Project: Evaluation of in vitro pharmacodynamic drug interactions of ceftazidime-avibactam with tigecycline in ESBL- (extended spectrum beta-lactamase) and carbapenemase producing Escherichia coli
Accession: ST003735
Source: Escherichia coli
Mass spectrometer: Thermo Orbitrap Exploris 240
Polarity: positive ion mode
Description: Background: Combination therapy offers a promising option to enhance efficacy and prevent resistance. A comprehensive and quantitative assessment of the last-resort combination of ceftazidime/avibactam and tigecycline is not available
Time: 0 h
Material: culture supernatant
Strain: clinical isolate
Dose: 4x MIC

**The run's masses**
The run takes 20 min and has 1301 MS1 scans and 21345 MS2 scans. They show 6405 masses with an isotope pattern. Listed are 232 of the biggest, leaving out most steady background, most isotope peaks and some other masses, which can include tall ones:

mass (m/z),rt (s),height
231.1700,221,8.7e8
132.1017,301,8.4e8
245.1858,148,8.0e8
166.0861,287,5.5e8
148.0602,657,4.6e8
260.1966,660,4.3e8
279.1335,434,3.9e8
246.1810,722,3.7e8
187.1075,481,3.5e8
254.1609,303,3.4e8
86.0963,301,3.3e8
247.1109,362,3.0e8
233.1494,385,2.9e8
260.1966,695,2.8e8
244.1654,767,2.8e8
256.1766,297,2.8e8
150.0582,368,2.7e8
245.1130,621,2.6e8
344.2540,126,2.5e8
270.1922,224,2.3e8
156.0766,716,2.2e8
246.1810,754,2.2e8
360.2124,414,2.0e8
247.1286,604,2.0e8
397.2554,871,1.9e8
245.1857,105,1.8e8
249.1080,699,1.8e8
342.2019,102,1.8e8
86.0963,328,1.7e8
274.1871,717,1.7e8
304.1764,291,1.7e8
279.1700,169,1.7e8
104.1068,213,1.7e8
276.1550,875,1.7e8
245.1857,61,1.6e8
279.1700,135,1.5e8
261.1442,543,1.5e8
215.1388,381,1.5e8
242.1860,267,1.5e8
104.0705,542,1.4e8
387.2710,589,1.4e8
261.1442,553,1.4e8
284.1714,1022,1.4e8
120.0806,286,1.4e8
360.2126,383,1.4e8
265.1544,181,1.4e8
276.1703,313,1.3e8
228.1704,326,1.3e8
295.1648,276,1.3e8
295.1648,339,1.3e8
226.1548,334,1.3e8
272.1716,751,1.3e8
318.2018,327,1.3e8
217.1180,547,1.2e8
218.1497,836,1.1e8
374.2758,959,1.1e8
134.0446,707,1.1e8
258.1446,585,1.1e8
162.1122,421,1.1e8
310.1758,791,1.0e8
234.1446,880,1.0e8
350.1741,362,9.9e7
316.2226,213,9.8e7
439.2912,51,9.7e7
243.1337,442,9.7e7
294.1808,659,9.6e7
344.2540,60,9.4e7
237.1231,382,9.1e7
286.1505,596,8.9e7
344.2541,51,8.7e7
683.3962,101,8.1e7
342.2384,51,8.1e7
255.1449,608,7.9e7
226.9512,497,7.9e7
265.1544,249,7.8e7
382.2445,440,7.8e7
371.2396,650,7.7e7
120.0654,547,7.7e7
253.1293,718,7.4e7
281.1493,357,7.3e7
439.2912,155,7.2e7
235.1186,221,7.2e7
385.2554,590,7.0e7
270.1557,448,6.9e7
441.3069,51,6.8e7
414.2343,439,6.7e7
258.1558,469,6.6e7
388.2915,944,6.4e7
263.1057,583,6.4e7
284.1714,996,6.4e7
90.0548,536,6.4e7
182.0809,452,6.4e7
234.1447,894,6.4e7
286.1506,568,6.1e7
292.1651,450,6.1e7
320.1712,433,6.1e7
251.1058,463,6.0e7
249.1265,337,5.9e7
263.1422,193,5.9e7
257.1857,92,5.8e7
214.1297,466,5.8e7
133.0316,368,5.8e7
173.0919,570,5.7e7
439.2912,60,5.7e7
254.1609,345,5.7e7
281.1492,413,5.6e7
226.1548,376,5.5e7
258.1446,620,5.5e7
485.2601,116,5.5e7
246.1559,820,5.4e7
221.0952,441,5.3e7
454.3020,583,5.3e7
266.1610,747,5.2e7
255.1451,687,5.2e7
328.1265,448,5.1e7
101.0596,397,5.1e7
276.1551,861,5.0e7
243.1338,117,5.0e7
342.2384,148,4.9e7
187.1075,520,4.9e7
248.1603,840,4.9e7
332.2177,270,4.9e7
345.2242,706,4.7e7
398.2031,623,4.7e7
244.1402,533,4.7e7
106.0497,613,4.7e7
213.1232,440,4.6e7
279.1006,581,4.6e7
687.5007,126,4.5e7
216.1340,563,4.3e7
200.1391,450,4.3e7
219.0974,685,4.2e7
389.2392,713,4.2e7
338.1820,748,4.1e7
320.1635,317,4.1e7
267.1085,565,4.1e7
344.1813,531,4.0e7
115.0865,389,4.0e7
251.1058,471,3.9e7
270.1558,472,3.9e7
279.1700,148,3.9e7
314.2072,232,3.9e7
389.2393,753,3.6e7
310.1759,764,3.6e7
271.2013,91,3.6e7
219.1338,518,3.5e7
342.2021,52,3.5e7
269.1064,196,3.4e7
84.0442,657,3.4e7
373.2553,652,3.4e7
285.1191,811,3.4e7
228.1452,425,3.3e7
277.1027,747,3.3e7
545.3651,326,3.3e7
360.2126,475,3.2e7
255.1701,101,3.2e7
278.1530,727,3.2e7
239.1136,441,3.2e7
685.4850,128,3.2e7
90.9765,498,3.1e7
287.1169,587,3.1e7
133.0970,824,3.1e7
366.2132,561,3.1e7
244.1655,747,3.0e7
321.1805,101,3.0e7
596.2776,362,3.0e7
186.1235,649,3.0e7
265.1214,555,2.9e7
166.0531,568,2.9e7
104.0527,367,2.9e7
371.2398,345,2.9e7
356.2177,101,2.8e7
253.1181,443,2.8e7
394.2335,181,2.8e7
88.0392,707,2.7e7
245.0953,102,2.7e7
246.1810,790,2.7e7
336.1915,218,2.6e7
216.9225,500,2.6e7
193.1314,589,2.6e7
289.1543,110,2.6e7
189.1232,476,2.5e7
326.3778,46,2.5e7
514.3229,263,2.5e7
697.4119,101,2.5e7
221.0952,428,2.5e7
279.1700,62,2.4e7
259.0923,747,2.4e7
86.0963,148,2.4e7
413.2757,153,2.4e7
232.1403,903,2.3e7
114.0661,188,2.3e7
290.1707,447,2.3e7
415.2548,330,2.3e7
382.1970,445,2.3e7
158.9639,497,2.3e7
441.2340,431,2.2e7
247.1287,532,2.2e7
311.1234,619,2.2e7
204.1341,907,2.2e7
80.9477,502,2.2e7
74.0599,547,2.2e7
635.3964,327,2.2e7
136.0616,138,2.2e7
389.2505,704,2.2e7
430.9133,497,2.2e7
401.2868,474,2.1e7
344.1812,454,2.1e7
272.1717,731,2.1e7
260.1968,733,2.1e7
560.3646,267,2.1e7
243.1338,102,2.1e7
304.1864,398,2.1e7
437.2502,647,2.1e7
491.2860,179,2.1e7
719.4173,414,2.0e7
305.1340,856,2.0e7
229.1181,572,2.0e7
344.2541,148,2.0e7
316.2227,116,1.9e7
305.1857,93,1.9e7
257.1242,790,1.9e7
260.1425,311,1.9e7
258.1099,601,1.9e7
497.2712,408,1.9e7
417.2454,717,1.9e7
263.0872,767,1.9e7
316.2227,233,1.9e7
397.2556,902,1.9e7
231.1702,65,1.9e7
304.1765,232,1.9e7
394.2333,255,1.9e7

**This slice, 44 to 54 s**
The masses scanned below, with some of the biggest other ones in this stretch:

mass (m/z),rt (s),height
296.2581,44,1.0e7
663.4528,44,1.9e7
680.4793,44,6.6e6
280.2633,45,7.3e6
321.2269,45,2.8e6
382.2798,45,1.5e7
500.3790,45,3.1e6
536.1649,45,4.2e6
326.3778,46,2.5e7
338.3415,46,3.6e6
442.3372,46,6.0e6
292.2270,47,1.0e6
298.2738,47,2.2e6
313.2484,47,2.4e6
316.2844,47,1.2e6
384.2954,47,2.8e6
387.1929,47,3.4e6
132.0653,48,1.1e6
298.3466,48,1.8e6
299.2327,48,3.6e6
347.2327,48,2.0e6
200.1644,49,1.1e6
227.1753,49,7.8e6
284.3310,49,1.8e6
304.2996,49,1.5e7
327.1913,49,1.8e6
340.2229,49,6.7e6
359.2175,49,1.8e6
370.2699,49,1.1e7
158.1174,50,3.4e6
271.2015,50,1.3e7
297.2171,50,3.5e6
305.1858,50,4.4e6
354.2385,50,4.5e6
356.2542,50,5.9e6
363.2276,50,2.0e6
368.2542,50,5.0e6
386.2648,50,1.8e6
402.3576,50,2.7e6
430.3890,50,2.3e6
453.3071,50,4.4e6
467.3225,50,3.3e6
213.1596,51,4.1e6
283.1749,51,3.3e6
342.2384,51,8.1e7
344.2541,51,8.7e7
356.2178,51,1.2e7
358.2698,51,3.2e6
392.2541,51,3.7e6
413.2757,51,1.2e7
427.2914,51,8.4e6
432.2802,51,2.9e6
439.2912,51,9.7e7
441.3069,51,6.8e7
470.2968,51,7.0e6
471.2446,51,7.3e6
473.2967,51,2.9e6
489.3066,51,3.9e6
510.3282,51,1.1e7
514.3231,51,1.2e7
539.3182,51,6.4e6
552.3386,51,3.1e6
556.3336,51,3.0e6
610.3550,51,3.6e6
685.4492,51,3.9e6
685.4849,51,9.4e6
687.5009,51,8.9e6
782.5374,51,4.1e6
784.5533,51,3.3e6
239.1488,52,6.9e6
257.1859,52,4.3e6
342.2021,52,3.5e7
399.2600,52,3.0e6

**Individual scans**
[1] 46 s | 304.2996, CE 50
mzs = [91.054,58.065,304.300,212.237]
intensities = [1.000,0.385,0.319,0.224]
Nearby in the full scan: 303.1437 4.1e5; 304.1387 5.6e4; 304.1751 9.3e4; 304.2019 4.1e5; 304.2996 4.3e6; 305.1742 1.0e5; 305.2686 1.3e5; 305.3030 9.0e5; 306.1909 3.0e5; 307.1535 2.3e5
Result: [M]+ of C21H38N: Benzododecinium, CCCCCCCCCCCC[N+](C)(C)Cc1ccccc1, or an isomer much like it. Estimated probability 0.97. Likely class: Benzene and substituted derivatives.
Fragment ions: 304.300: C21H38N+ (precursor) | 212.237: C14H30N+ (loss of C7H8) | 91.054: C7H7+ | 58.065: C3H8N+

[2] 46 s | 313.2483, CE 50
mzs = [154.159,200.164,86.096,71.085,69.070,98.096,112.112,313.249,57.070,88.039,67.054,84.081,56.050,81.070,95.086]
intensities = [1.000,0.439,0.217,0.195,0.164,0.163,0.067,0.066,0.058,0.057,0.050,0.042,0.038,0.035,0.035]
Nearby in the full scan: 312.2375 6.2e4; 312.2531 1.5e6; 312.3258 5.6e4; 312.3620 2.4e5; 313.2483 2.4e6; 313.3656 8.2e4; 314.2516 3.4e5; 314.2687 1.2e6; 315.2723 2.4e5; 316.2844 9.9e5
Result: The ion is C17H33N2O3+. Estimated probability 0.93. Likely class: Carboxylic acids and derivatives.
Fragment ions: 313.249: C17H33N2O3+ (precursor) | 200.164: C11H22NO2+ | 154.159: C10H20N+ | 112.112: C7H14N+ | 98.096: C6H12N+ | 88.039: C3H6NO2+ | 86.096: C5H12N+ | 84.081: C5H10N+ | 71.085: C5H11+ | 69.070: C5H9+ | 67.054: C5H7+ | 57.070: C4H9+

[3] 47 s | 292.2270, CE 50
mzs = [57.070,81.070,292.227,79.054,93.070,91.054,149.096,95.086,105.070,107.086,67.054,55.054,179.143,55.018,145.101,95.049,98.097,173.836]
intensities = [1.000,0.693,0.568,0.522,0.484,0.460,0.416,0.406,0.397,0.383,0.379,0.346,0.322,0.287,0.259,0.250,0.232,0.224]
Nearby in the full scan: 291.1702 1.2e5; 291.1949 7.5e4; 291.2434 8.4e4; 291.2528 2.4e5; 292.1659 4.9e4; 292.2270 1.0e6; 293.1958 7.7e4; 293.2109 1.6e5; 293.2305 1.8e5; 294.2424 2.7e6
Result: The ion is C18H30NO2+. Estimated probability 0.95.
Fragment ions: 292.227: C18H30NO2+ (precursor) | 179.143: C12H19O+ | 149.096: C10H13O+ | 145.101: C11H13+ | 107.086: C8H11+ | 105.070: C8H9+ | 98.097: C6H12N+ | 95.086: C7H11+ | 95.049: C6H7O+ | 93.070: C7H9+ | 91.054: C7H7+ | 81.070: C6H9+ | 79.054: C6H7+ | 67.054: C5H7+ | 57.070: C4H9+ | 55.054: C4H7+ | 55.018: C3H3O+

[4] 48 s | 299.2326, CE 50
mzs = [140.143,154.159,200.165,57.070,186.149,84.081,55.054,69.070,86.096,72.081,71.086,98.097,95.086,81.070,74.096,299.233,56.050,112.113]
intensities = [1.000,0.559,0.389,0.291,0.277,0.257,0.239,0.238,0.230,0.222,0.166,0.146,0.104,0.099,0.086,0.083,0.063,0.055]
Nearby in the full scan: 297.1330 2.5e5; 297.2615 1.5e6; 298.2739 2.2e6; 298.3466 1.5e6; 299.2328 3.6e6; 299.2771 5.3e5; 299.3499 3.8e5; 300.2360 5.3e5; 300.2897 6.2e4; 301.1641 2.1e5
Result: The ion is C16H31N2O3+. Estimated probability 0.99.
Fragment ions: 299.233: C16H31N2O3+ (precursor) | 200.165: C11H22NO2+ (loss of C5H9NO) | 186.149: C10H20NO2+ | 154.159: C10H20N+ | 140.143: C9H18N+ | 112.113: C7H14N+ | 98.097: C6H12N+ | 95.086: C7H11+ | 86.096: C5H12N+ | 84.081: C5H10N+ | 81.070: C6H9+ | 74.096: C4H12N+ | 72.081: C4H10N+ | 71.086: C5H11+ | 69.070: C5H9+ | 57.070: C4H9+ | 56.050: C3H6N+ | 55.054: C4H7+

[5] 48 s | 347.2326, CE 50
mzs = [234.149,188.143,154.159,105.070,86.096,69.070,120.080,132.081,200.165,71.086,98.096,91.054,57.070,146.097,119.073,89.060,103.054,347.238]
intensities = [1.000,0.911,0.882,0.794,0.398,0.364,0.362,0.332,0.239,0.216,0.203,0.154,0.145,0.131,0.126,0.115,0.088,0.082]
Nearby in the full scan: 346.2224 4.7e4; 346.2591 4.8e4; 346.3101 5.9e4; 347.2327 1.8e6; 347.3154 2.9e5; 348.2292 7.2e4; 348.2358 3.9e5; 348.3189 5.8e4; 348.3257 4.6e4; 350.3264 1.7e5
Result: The ion is C20H31N2O3+. Estimated probability 0.96. Likely class: Carboxylic acids and derivatives.
Fragment ions: 234.149: C14H20NO2+ | 200.165: C11H22NO2+ | 188.143: C13H18N+ | 154.159: C10H20N+ | 146.097: C10H12N+ | 132.081: C9H10N+ | 120.080: C8H10N+ | 119.073: C8H9N+• | 105.070: C8H9+ | 103.054: C8H7+ | 98.096: C6H12N+ | 91.054: C7H7+ | 86.096: C5H12N+ | 71.086: C5H11+ | 69.070: C5H9+ | 57.070: C4H9+

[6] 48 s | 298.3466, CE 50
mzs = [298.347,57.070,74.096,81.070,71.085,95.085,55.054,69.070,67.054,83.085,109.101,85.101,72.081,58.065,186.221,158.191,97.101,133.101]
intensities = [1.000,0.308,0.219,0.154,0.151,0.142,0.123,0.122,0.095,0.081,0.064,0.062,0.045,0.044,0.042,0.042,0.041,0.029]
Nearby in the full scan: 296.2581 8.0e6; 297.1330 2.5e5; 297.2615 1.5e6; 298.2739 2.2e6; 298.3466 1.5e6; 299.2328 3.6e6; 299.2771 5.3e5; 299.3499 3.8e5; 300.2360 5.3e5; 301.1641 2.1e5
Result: The ion is C20H44N+. Estimated probability 1.00.
Fragment ions: 298.347: C20H44N+ (precursor) | 186.221: C12H28N+ | 158.191: C10H24N+ | 97.101: C7H13+ | 85.101: C6H13+ | 83.085: C6H11+ | 74.096: C4H12N+ | 72.081: C4H10N+ | 71.085: C5H11+ | 69.070: C5H9+ | 58.065: C3H8N+ | 57.070: C4H9+ | 55.054: C4H7+
Structure candidates for C20H44N [M]+, most likely first: Ethyl-hexadecyl-dimethylammonium, CCCCCCCCCCCCCCCC[N+](C)(C)CC, p=0.15 | other, p=0.85

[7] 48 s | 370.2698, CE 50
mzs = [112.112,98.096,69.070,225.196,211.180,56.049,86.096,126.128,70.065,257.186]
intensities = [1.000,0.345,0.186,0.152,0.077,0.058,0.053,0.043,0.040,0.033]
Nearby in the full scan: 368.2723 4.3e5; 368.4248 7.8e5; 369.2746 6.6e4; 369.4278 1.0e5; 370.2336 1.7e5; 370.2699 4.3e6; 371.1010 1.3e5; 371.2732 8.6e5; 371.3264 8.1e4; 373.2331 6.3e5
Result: C19H36N3O4+; most likely C19H35N3O4 as [M+H]+. No structure assigned. Estimated probability 0.89.
Fragment ions: 225.196: C13H25N2O+ | 211.180: C12H23N2O+ | 126.128: C8H16N+ | 112.112: C7H14N+ | 98.096: C6H12N+ | 86.096: C5H12N+ | 69.070: C5H9+ | 56.049: C3H6N+

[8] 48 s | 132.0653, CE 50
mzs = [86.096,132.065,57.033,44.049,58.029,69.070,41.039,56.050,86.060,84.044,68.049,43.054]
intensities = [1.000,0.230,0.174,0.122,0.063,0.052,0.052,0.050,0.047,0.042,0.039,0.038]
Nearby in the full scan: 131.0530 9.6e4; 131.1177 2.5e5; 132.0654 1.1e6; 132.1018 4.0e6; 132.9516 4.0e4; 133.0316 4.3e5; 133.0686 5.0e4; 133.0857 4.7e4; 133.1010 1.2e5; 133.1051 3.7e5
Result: The ion is C5H10NO3+. Much of the strong signal is not assigned to this ion. The spectrum may be mixed.

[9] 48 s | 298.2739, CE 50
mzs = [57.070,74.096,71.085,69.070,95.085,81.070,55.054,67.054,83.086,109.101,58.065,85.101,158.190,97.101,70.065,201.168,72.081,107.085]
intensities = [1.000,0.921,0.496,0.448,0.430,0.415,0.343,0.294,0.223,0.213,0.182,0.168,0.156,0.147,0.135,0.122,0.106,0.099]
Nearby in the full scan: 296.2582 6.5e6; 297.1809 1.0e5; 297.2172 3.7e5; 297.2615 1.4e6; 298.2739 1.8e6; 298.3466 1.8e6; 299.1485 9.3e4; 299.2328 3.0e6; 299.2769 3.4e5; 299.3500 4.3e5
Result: C18H36NO2+; most likely C18H35NO2 as [M+H]+. No structure assigned. Estimated probability 0.71. The spectrum may be mixed.
Fragment ions: 158.190: C10H24N+ | 109.101: C8H13+ | 107.085: C8H11+ | 97.101: C7H13+ | 95.085: C7H11+ | 85.101: C6H13+ | 83.086: C6H11+ | 81.070: C6H9+ | 74.096: C4H12N+ | 72.081: C4H10N+ | 71.085: C5H11+ | 70.065: C4H8N+ | 69.070: C5H9+ | 67.054: C5H7+ | 58.065: C3H8N+ | 57.070: C4H9+ | 55.054: C4H7+

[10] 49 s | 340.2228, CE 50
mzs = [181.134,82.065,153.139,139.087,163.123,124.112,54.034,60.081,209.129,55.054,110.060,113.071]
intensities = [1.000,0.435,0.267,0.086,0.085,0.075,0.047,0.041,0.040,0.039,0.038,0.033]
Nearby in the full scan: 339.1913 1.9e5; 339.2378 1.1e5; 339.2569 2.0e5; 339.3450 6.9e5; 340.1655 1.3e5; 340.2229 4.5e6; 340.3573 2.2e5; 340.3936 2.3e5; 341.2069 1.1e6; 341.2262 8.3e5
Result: Tentative composition C17H30N3O4+. Estimated probability 0.73. Likely class: Carboxylic acids and derivatives.
Fragment ions: 209.129: C11H17N2O2+ | 181.134: C10H17N2O+ | 163.123: C10H15N2+ | 153.139: C9H17N2+ | 139.087: C7H11N2O+ | 124.112: C8H14N+ | 82.065: C5H8N+ | 60.081: C3H10N+ | 54.034: C3H4N+

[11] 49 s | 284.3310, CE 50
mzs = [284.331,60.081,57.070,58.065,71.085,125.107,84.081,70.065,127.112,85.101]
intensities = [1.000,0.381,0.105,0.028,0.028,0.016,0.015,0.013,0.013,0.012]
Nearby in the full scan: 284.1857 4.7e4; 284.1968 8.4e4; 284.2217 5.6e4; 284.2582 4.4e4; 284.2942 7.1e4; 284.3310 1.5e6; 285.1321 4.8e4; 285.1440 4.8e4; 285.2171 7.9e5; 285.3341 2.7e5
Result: C19H42N+; most likely C19H42N as [M]+. No structure assigned. Estimated probability 1.00. Likely class: Organonitrogen compounds.
Fragment ions: 284.331: C19H42N+ (precursor) | 71.085: C5H11+ | 60.081: C3H10N+ | 58.065: C3H8N+ | 57.070: C4H9+
Structure candidates for C19H42N [M]+, most likely first: cetrimonium, CCCCCCCCCCCCCCCC[N+](C)(C)C, p=0.18 | other, p=0.82

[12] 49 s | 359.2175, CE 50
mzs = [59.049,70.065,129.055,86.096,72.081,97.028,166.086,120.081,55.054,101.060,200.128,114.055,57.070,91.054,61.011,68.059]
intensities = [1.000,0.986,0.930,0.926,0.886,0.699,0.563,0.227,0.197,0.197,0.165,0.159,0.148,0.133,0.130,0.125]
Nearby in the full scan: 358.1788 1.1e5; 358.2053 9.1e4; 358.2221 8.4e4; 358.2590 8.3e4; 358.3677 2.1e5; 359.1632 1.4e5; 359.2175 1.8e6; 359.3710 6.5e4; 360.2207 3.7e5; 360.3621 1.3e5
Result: C17H31N2O6+; most likely C17H30N2O6 as [M+H]+. No structure assigned. Estimated probability 0.81. Likely class: Carboxylic acids and derivatives.
Fragment ions: 200.128: C10H18NO3+ | 166.086: C9H12NO2+ | 129.055: C6H9O3+ | 120.081: C8H10N+ | 114.055: C5H8NO2+ | 101.060: C5H9O2+ | 97.028: C5H5O2+ | 91.054: C7H7+ | 86.096: C5H12N+ | 72.081: C4H10N+ | 70.065: C4H8N+ | 59.049: C3H7O+ | 57.070: C4H9+ | 55.054: C4H7+

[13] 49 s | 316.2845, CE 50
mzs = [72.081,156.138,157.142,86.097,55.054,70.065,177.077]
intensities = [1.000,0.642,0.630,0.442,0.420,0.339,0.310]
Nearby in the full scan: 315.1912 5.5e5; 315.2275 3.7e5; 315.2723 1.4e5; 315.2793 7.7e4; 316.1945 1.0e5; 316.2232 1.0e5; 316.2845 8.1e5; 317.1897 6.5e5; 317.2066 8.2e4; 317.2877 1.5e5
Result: The ion is C18H38NO3+. Estimated probability 0.99.
Fragment ions: 156.138: C9H18NO+ | 86.097: C5H12N+ | 72.081: C4H10N+ | 70.065: C4H8N+ | 55.054: C4H7+

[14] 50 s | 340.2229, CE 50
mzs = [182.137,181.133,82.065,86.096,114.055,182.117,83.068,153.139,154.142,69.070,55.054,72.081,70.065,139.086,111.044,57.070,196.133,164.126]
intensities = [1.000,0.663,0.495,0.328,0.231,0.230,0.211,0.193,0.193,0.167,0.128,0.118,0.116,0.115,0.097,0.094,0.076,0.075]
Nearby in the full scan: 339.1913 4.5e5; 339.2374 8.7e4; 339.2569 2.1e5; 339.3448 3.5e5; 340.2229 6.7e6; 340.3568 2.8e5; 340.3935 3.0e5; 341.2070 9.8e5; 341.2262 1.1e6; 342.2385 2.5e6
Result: Tentative composition C17H30N3O4+. Estimated probability 0.72. Likely class: Carboxylic acids and derivatives. This scan alone may not settle the call.
Fragment ions: 196.133: C11H18NO2+ | 182.117: C10H16NO2+ | 181.133: C10H17N2O+ | 153.139: C9H17N2+ | 139.086: C7H11N2O+ | 114.055: C5H8NO2+ | 111.044: C6H7O2+ | 86.096: C5H12N+ | 82.065: C5H8N+ | 72.081: C4H10N+ | 70.065: C4H8N+ | 69.070: C5H9+ | 57.070: C4H9+ | 55.054: C4H7+

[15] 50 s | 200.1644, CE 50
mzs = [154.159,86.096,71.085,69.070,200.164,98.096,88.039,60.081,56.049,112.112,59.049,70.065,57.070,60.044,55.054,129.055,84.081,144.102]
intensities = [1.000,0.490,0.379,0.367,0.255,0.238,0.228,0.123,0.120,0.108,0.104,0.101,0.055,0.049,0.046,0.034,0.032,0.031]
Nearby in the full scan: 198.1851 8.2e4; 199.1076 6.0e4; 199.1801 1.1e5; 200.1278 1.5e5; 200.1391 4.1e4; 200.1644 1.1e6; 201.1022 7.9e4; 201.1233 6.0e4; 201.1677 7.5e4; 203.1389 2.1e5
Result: Appears at about the same time as scan 4, which has this ion among its fragments, so it may be a piece formed before the scan. From this scan alone: The ion is C11H22NO2+. Estimated probability 1.00.
Fragment ions: 200.164: C11H22NO2+ (precursor) | 154.159: C10H20N+ (loss of CH2O2) | 112.112: C7H14N+ (loss of C4H8O2) | 98.096: C6H12N+ | 88.039: C3H6NO2+ | 86.096: C5H12N+ | 71.085: C5H11+ | 70.065: C4H8N+ | 69.070: C5H9+ | 60.081: C3H10N+ | 60.044: C2H6NO+ | 59.049: C3H7O+ | 57.070: C4H9+ | 56.049: C3H6N+ | 55.054: C4H7+

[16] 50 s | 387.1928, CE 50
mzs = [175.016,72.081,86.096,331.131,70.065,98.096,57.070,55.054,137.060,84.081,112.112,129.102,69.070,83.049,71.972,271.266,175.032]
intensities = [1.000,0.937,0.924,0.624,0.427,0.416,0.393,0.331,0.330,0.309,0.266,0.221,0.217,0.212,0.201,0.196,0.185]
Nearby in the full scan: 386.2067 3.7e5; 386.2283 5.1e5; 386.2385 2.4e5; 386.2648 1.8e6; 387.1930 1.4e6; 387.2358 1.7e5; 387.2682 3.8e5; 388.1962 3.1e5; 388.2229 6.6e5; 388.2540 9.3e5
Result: Precursor loses C4H8 to 331.131. Low-mass fragments fit 137.060 C8H9O2+, 129.102 C6H13N2O+, 98.096 C6H12N+, 86.096 C5H12N+, 84.081 C5H10N+, 83.049 C5H7O+, 72.081 C4H10N+, 70.065 C4H8N+, 69.070 C5H9+, 57.070 C4H9+, 55.054 C4H7+.

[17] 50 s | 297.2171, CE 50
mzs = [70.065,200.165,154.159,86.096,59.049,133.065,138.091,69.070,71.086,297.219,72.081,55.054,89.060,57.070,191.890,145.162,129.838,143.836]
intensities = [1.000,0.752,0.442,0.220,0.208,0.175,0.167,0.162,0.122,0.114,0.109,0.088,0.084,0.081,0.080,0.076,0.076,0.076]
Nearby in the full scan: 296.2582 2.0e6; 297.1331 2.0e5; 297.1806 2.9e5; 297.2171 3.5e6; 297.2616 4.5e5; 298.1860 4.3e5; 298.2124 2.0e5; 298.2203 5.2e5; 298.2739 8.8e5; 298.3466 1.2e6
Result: The ion is C16H29N2O3+. Estimated probability 0.99. Likely class: Carboxylic acids and derivatives.
Fragment ions: 297.219: C16H29N2O3+ (precursor) | 200.165: C11H22NO2+ (loss of C5H7NO) | 154.159: C10H20N+ | 138.091: C8H12NO+ | 133.065: C9H9O+ | 86.096: C5H12N+ | 72.081: C4H10N+ | 71.086: C5H11+ | 70.065: C4H8N+ | 69.070: C5H9+ | 59.049: C3H7O+ | 57.070: C4H9+ | 55.054: C4H7+

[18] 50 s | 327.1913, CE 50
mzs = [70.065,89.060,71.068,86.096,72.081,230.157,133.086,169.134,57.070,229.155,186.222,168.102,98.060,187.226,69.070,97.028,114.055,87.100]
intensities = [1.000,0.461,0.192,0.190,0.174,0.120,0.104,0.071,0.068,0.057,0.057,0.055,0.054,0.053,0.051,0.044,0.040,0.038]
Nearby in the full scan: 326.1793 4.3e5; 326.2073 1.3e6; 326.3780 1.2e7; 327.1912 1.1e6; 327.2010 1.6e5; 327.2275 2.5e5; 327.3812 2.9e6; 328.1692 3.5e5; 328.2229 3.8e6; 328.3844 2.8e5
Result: C16H27N2O5+; most likely C16H26N2O5 as [M+H]+. No structure assigned. Estimated probability 0.94.
Fragment ions: 229.155: C11H21N2O3+ (loss of C5H6O2) | 169.134: C9H17N2O+ | 168.102: C9H14NO2+ | 133.086: C6H13O3+ | 114.055: C5H8NO2+ | 98.060: C5H8NO+ | 97.028: C5H5O2+ | 89.060: C4H9O2+ | 86.096: C5H12N+ | 72.081: C4H10N+ | 70.065: C4H8N+ | 69.070: C5H9+ | 57.070: C4H9+

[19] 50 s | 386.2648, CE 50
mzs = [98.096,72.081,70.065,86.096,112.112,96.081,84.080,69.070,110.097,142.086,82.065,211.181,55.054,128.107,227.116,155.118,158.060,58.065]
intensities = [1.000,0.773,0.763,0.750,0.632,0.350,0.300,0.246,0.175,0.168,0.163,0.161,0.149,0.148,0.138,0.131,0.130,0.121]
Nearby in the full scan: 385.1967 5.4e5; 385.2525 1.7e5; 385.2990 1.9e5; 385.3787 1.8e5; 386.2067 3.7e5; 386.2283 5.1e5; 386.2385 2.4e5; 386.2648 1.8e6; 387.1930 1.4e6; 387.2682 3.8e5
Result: The ion is C19H36N3O5+. Another ion of the same compound would help confirm this. Estimated probability 0.92.
Fragment ions: 227.116: C11H17NO4+• | 211.181: C12H23N2O+ | 158.060: C10H8NO+ | 155.118: C8H15N2O+ | 142.086: C7H12NO2+ | 128.107: C7H14NO+ | 112.112: C7H14N+ | 110.097: C7H12N+ | 98.096: C6H12N+ | 96.081: C6H10N+ | 86.096: C5H12N+ | 84.080: C5H10N+ | 82.065: C5H8N+ | 72.081: C4H10N+ | 70.065: C4H8N+ | 69.070: C5H9+ | 58.065: C3H8N+ | 55.054: C4H7+

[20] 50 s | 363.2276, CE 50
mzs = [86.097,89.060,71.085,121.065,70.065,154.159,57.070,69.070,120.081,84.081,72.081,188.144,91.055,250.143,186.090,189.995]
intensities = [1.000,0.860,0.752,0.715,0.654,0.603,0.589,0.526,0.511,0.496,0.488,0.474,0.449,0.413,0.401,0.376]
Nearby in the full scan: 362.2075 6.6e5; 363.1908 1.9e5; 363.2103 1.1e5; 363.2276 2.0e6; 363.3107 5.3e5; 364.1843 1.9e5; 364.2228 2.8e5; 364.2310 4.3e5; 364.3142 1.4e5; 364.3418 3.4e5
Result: Tentative composition C20H31N2O4+. Estimated probability 0.69.
Fragment ions: 250.143: C14H20NO3+ | 188.144: C13H18N+ | 154.159: C10H20N+ | 121.065: C8H9O+ | 120.081: C8H10N+ | 91.055: C7H7+ | 86.097: C5H12N+ | 84.081: C5H10N+ | 72.081: C4H10N+ | 71.085: C5H11+ | 70.065: C4H8N+ | 69.070: C5H9+ | 57.070: C4H9+

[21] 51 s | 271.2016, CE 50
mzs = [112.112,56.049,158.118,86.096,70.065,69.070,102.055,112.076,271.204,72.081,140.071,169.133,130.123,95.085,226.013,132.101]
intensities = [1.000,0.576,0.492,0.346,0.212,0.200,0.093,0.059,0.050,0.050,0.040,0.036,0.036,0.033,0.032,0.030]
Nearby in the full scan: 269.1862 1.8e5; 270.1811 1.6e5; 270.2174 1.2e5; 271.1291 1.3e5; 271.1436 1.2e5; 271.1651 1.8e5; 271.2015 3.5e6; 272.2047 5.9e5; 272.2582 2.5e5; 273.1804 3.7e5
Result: C14H27N2O3+; most likely C14H26N2O3 as [M+H]+. No structure assigned. Estimated probability 0.83. Likely class: Carboxylic acids and derivatives.
Fragment ions: 271.204: C14H27N2O3+ (precursor) | 158.118: C8H16NO2+ | 140.071: C7H10NO2+ | 112.112: C7H14N+ | 112.076: C6H10NO+ | 102.055: C4H8NO2+ | 86.096: C5H12N+ | 72.081: C4H10N+ | 70.065: C4H8N+ | 69.070: C5H9+ | 56.049: C3H6N+

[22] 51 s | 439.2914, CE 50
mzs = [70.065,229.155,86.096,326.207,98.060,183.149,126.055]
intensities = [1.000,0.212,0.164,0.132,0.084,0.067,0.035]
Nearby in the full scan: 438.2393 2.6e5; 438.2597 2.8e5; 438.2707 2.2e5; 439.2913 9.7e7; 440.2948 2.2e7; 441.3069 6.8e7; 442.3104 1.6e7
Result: C22H39N4O5+; most likely C22H38N4O5 as [M+H]+. No structure assigned. Estimated probability 1.00. Likely class: Polypeptides.
Fragment ions: 326.207: C16H28N3O4+ | 229.155: C11H21N2O3+ | 183.149: C10H19N2O+ | 98.060: C5H8NO+ | 86.096: C5H12N+ | 70.065: C4H8N+
Structure candidates for C22H38N4O5 [M+H]+, most likely first: CC(C)CC(N)C(=O)N1CCCC1C(=O)N1CCCC1C(=O)NC(CC(C)C)C(=O)O, p=0.04 | CCC(C)C(NC(=O)C1CCCN1C(=O)C1CCCN1C(=O)C(N)CC(C)C)C(=O)O (in silico), p=0.04 | CCC(C)C(N)C(=O)N1CCCC1C(=O)N1CCCC1C(=O)NC(C(=O)O)C(C)CC (in silico), p=0.03 | CCC(C)C(N)C(=O)N1CCCC1C(=O)N1CCCC1C(=O)NC(CC(C)C)C(=O)O (in silico), p=0.03 | other, p=0.86

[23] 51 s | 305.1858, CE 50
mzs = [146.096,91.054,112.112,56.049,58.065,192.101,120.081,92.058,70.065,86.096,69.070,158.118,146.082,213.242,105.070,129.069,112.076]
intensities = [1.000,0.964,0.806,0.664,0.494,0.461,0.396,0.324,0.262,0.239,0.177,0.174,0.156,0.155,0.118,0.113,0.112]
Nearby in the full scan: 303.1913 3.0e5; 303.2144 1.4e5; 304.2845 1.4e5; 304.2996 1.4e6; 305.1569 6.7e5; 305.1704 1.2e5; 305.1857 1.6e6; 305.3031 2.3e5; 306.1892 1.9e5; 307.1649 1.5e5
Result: Tentative composition C17H25N2O3+. Estimated probability 0.78. Likely class: Carboxylic acids and derivatives.
Fragment ions: 158.118: C8H16NO2+ | 146.096: C10H12N+ | 129.069: C10H9+ | 120.081: C8H10N+ | 112.112: C7H14N+ | 112.076: C6H10NO+ | 105.070: C8H9+ | 91.054: C7H7+ | 86.096: C5H12N+ | 70.065: C4H8N+ | 69.070: C5H9+ | 58.065: C3H8N+ | 56.049: C3H6N+
Structure candidates, most likely first: Ethylaminobenzylmethylcarbonyl group, CCCCC(C(=O)O)N1CCNC(Cc2ccccc2)C1=O as [M+H]+, p=0.22 | CC(C)CC(NCCNC(Cc1ccccc1)C(=O)O)C(=O)O as [M+H-H2O]+ (in silico), p=0.04 | other, p=0.74

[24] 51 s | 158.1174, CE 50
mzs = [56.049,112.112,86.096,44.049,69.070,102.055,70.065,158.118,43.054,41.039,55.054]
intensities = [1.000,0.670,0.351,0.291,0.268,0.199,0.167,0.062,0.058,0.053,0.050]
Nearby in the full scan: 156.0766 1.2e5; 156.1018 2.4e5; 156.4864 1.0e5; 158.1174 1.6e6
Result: Comes out with scan 21, whose fragments include this mass, so it may be a piece formed before the scan. Without that clue: The ion is C8H16NO2+. Estimated probability 1.00. Likely class: Carboxylic acids and derivatives.
Fragment ions: 158.118: C8H16NO2+ (precursor) | 112.112: C7H14N+ (loss of CH2O2) | 102.055: C4H8NO2+ (loss of C4H8) | 86.096: C5H12N+ (loss of C3H4O2) | 70.065: C4H8N+ (loss of C4H8O2) | 69.070: C5H9+ (loss of C3H7NO2) | 56.049: C3H6N+ | 55.054: C4H7+ | 44.049: C2H6N+ | 43.054: C3H7+ | 41.039: C3H5+

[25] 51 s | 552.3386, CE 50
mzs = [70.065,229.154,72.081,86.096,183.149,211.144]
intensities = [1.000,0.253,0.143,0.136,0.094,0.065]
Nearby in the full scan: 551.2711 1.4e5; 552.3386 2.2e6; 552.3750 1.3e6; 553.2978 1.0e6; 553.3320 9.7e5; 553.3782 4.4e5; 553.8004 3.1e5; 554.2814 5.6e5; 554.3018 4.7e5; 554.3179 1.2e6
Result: The ion is C27H46N5O7+. Estimated probability 0.91.
Fragment ions: 229.154: C11H21N2O3+ | 211.144: C11H19N2O2+ | 183.149: C10H19N2O+ | 86.096: C5H12N+ | 72.081: C4H10N+ | 70.065: C4H8N+

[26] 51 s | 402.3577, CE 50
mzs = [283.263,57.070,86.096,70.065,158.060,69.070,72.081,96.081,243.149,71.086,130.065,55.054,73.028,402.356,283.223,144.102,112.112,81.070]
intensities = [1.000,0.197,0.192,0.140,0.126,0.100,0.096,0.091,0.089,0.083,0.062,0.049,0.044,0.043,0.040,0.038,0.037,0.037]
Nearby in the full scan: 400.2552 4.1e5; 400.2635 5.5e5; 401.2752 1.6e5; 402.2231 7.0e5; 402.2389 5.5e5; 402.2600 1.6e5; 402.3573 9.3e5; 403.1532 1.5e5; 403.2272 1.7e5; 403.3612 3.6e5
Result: Candidate ion formulas, none certain: C23H48NO4+, score 0.89. If C23H48NO4+: fragments: 283.263 C18H35O2+, 73.028 C3H5O2+, 71.086 C5H11+, 69.070 C5H9+, 57.070 C4H9+, 55.054 C4H7+. The spectrum may be mixed.

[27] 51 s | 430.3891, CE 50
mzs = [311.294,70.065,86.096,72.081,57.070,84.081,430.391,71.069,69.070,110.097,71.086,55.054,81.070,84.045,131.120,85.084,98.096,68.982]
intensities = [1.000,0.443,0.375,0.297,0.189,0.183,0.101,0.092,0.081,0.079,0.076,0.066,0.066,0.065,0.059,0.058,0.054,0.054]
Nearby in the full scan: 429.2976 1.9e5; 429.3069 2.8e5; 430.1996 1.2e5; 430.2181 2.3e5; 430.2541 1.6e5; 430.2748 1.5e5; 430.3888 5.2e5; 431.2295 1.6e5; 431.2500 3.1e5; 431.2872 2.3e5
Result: Candidate ion formulas, none certain: C25H52NO4+, score 0.86. If C25H52NO4+: assigned product ions: 311.294 C20H39O2+, 81.070 C6H9+, 71.086 C5H11+, 69.070 C5H9+, 57.070 C4H9+, 55.054 C4H7+. The spectrum may be mixed.

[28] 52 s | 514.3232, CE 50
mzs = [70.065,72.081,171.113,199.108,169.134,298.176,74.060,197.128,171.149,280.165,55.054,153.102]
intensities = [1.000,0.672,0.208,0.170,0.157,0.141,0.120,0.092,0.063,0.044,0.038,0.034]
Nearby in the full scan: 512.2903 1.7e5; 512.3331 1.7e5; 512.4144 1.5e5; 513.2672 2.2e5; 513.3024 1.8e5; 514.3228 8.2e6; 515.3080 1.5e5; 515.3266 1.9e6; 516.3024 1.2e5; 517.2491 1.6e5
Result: C24H44N5O7+; most likely C24H43N5O7 as [M+H]+. No structure assigned. Estimated probability 0.99. Likely class: Polypeptides.
Fragment ions: 298.176: C14H24N3O4+ | 280.165: C14H22N3O3+ | 199.108: C9H15N2O3+ | 197.128: C10H17N2O2+ | 171.149: C9H19N2O+ | 171.113: C8H15N2O2+ | 169.134: C9H17N2O+ | 74.060: C3H8NO+ | 72.081: C4H10N+ | 70.065: C4H8N+
Structure candidates for C24H43N5O7 [M+H]+, most likely first: CC(C)C(NC(=O)C(NC(=O)C(NC(=O)C1CCCN1C(=O)C(N)C(C)O)C(C)C)C(C)C)C(=O)O (in silico), p=0.22 | other, p=0.78

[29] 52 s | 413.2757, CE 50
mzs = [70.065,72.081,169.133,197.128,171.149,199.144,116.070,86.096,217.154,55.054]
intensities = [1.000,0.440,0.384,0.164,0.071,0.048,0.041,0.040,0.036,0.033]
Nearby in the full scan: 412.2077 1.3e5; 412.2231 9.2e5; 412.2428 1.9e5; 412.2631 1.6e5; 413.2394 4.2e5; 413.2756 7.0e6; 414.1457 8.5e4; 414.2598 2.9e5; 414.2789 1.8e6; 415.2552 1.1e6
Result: C20H37N4O5+; most likely C20H36N4O5 as [M+H]+. No structure assigned. Estimated probability 1.00. Likely class: Polypeptides.
Fragment ions: 199.144: C10H19N2O2+ | 197.128: C10H17N2O2+ | 171.149: C9H19N2O+ | 169.133: C9H17N2O+ | 116.070: C5H10NO2+ | 72.081: C4H10N+ | 70.065: C4H8N+
Structure candidates for C20H36N4O5 [M+H]+, most likely first: CC(C)C(NC(=O)C(NC(=O)C(NC(=O)C1CCCN1)C(C)C)C(C)C)C(=O)O (in silico), p=0.20 | other, p=0.80

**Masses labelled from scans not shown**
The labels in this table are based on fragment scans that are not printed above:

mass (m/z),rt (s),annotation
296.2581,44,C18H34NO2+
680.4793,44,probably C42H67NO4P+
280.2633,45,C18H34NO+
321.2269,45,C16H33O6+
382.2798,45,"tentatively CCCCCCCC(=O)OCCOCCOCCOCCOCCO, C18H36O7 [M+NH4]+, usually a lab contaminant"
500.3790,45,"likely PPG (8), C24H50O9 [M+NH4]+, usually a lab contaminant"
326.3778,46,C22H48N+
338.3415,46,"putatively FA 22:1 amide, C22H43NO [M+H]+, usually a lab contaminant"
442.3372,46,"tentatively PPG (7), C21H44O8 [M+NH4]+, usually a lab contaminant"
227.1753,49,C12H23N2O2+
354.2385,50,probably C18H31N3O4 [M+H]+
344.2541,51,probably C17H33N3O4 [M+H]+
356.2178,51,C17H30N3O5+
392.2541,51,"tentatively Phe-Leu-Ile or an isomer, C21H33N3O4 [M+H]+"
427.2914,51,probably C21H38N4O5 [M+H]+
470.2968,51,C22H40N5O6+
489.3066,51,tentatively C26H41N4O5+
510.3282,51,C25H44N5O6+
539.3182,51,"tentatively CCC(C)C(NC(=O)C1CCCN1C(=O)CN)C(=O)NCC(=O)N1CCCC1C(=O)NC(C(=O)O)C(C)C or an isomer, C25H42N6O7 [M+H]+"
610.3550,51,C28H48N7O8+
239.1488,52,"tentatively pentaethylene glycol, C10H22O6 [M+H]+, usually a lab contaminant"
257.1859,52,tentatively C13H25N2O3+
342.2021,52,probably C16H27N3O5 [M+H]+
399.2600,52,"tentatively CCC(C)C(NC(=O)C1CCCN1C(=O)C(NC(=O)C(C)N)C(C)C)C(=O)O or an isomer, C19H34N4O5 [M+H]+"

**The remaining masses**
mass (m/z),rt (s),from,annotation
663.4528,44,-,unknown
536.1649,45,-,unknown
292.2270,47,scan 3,C18H30NO2+
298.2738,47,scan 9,probably C18H35NO2 [M+H]+ (the spectrum may be mixed)
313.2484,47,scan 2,C17H33N2O3+
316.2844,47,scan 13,C18H38NO3+
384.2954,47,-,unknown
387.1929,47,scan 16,unknown
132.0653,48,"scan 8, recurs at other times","probably C5H10NO3+ (the spectrum may be mixed) (perhaps background, or a peak's tail)"
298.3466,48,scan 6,C20H44N+
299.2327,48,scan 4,C16H31N2O3+
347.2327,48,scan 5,C20H31N2O3+
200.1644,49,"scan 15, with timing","C11H22NO2+, probably an in-source fragment of the molecule that gives 299.2327 (C16H31N2O3+)"
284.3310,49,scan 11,probably C19H42N [M]+
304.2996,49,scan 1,"Benzododecinium or an isomer, C21H38N [M]+, usually a lab contaminant"
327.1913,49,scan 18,probably C16H26N2O5 [M+H]+
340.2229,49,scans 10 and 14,tentatively C17H30N3O4+
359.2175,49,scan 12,probably C17H30N2O6 [M+H]+
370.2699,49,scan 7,probably C19H35N3O4 [M+H]+
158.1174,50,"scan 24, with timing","C8H16NO2+, probably an in-source fragment of the molecule that gives 271.2015 (C14H26N2O3)"
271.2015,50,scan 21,probably C14H26N2O3 [M+H]+
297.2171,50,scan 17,C16H29N2O3+
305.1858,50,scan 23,tentatively C17H25N2O3+
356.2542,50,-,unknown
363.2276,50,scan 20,tentatively C20H31N2O4+
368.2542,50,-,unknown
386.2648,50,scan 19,probably C19H36N3O5+
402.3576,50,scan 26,unknown
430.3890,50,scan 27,unknown
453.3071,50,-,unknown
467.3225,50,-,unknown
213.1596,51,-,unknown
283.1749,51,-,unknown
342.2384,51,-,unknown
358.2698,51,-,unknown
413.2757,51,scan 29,probably C20H36N4O5 [M+H]+
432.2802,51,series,"likely a PEG-type polymer or detergent, one of a series with steps of C2H4O"
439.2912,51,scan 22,probably C22H38N4O5 [M+H]+
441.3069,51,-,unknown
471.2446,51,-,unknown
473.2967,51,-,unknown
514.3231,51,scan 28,probably C24H43N5O7 [M+H]+
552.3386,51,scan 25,C27H46N5O7+
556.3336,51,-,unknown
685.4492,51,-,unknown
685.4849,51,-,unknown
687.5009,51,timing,probably [2M+H]+ of the molecule that gives 344.2541 (C17H33N3O4)
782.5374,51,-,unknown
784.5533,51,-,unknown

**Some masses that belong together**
- At 50 s, 2 masses probably come from one molecule, C14H26N2O3: 271.2015 [M+H]+ and 158.1174 fragment.
- At 51 s, 2 masses probably come from one molecule, C17H33N3O4: 344.2541 [M+H]+ and 687.5009 [2M+H]+.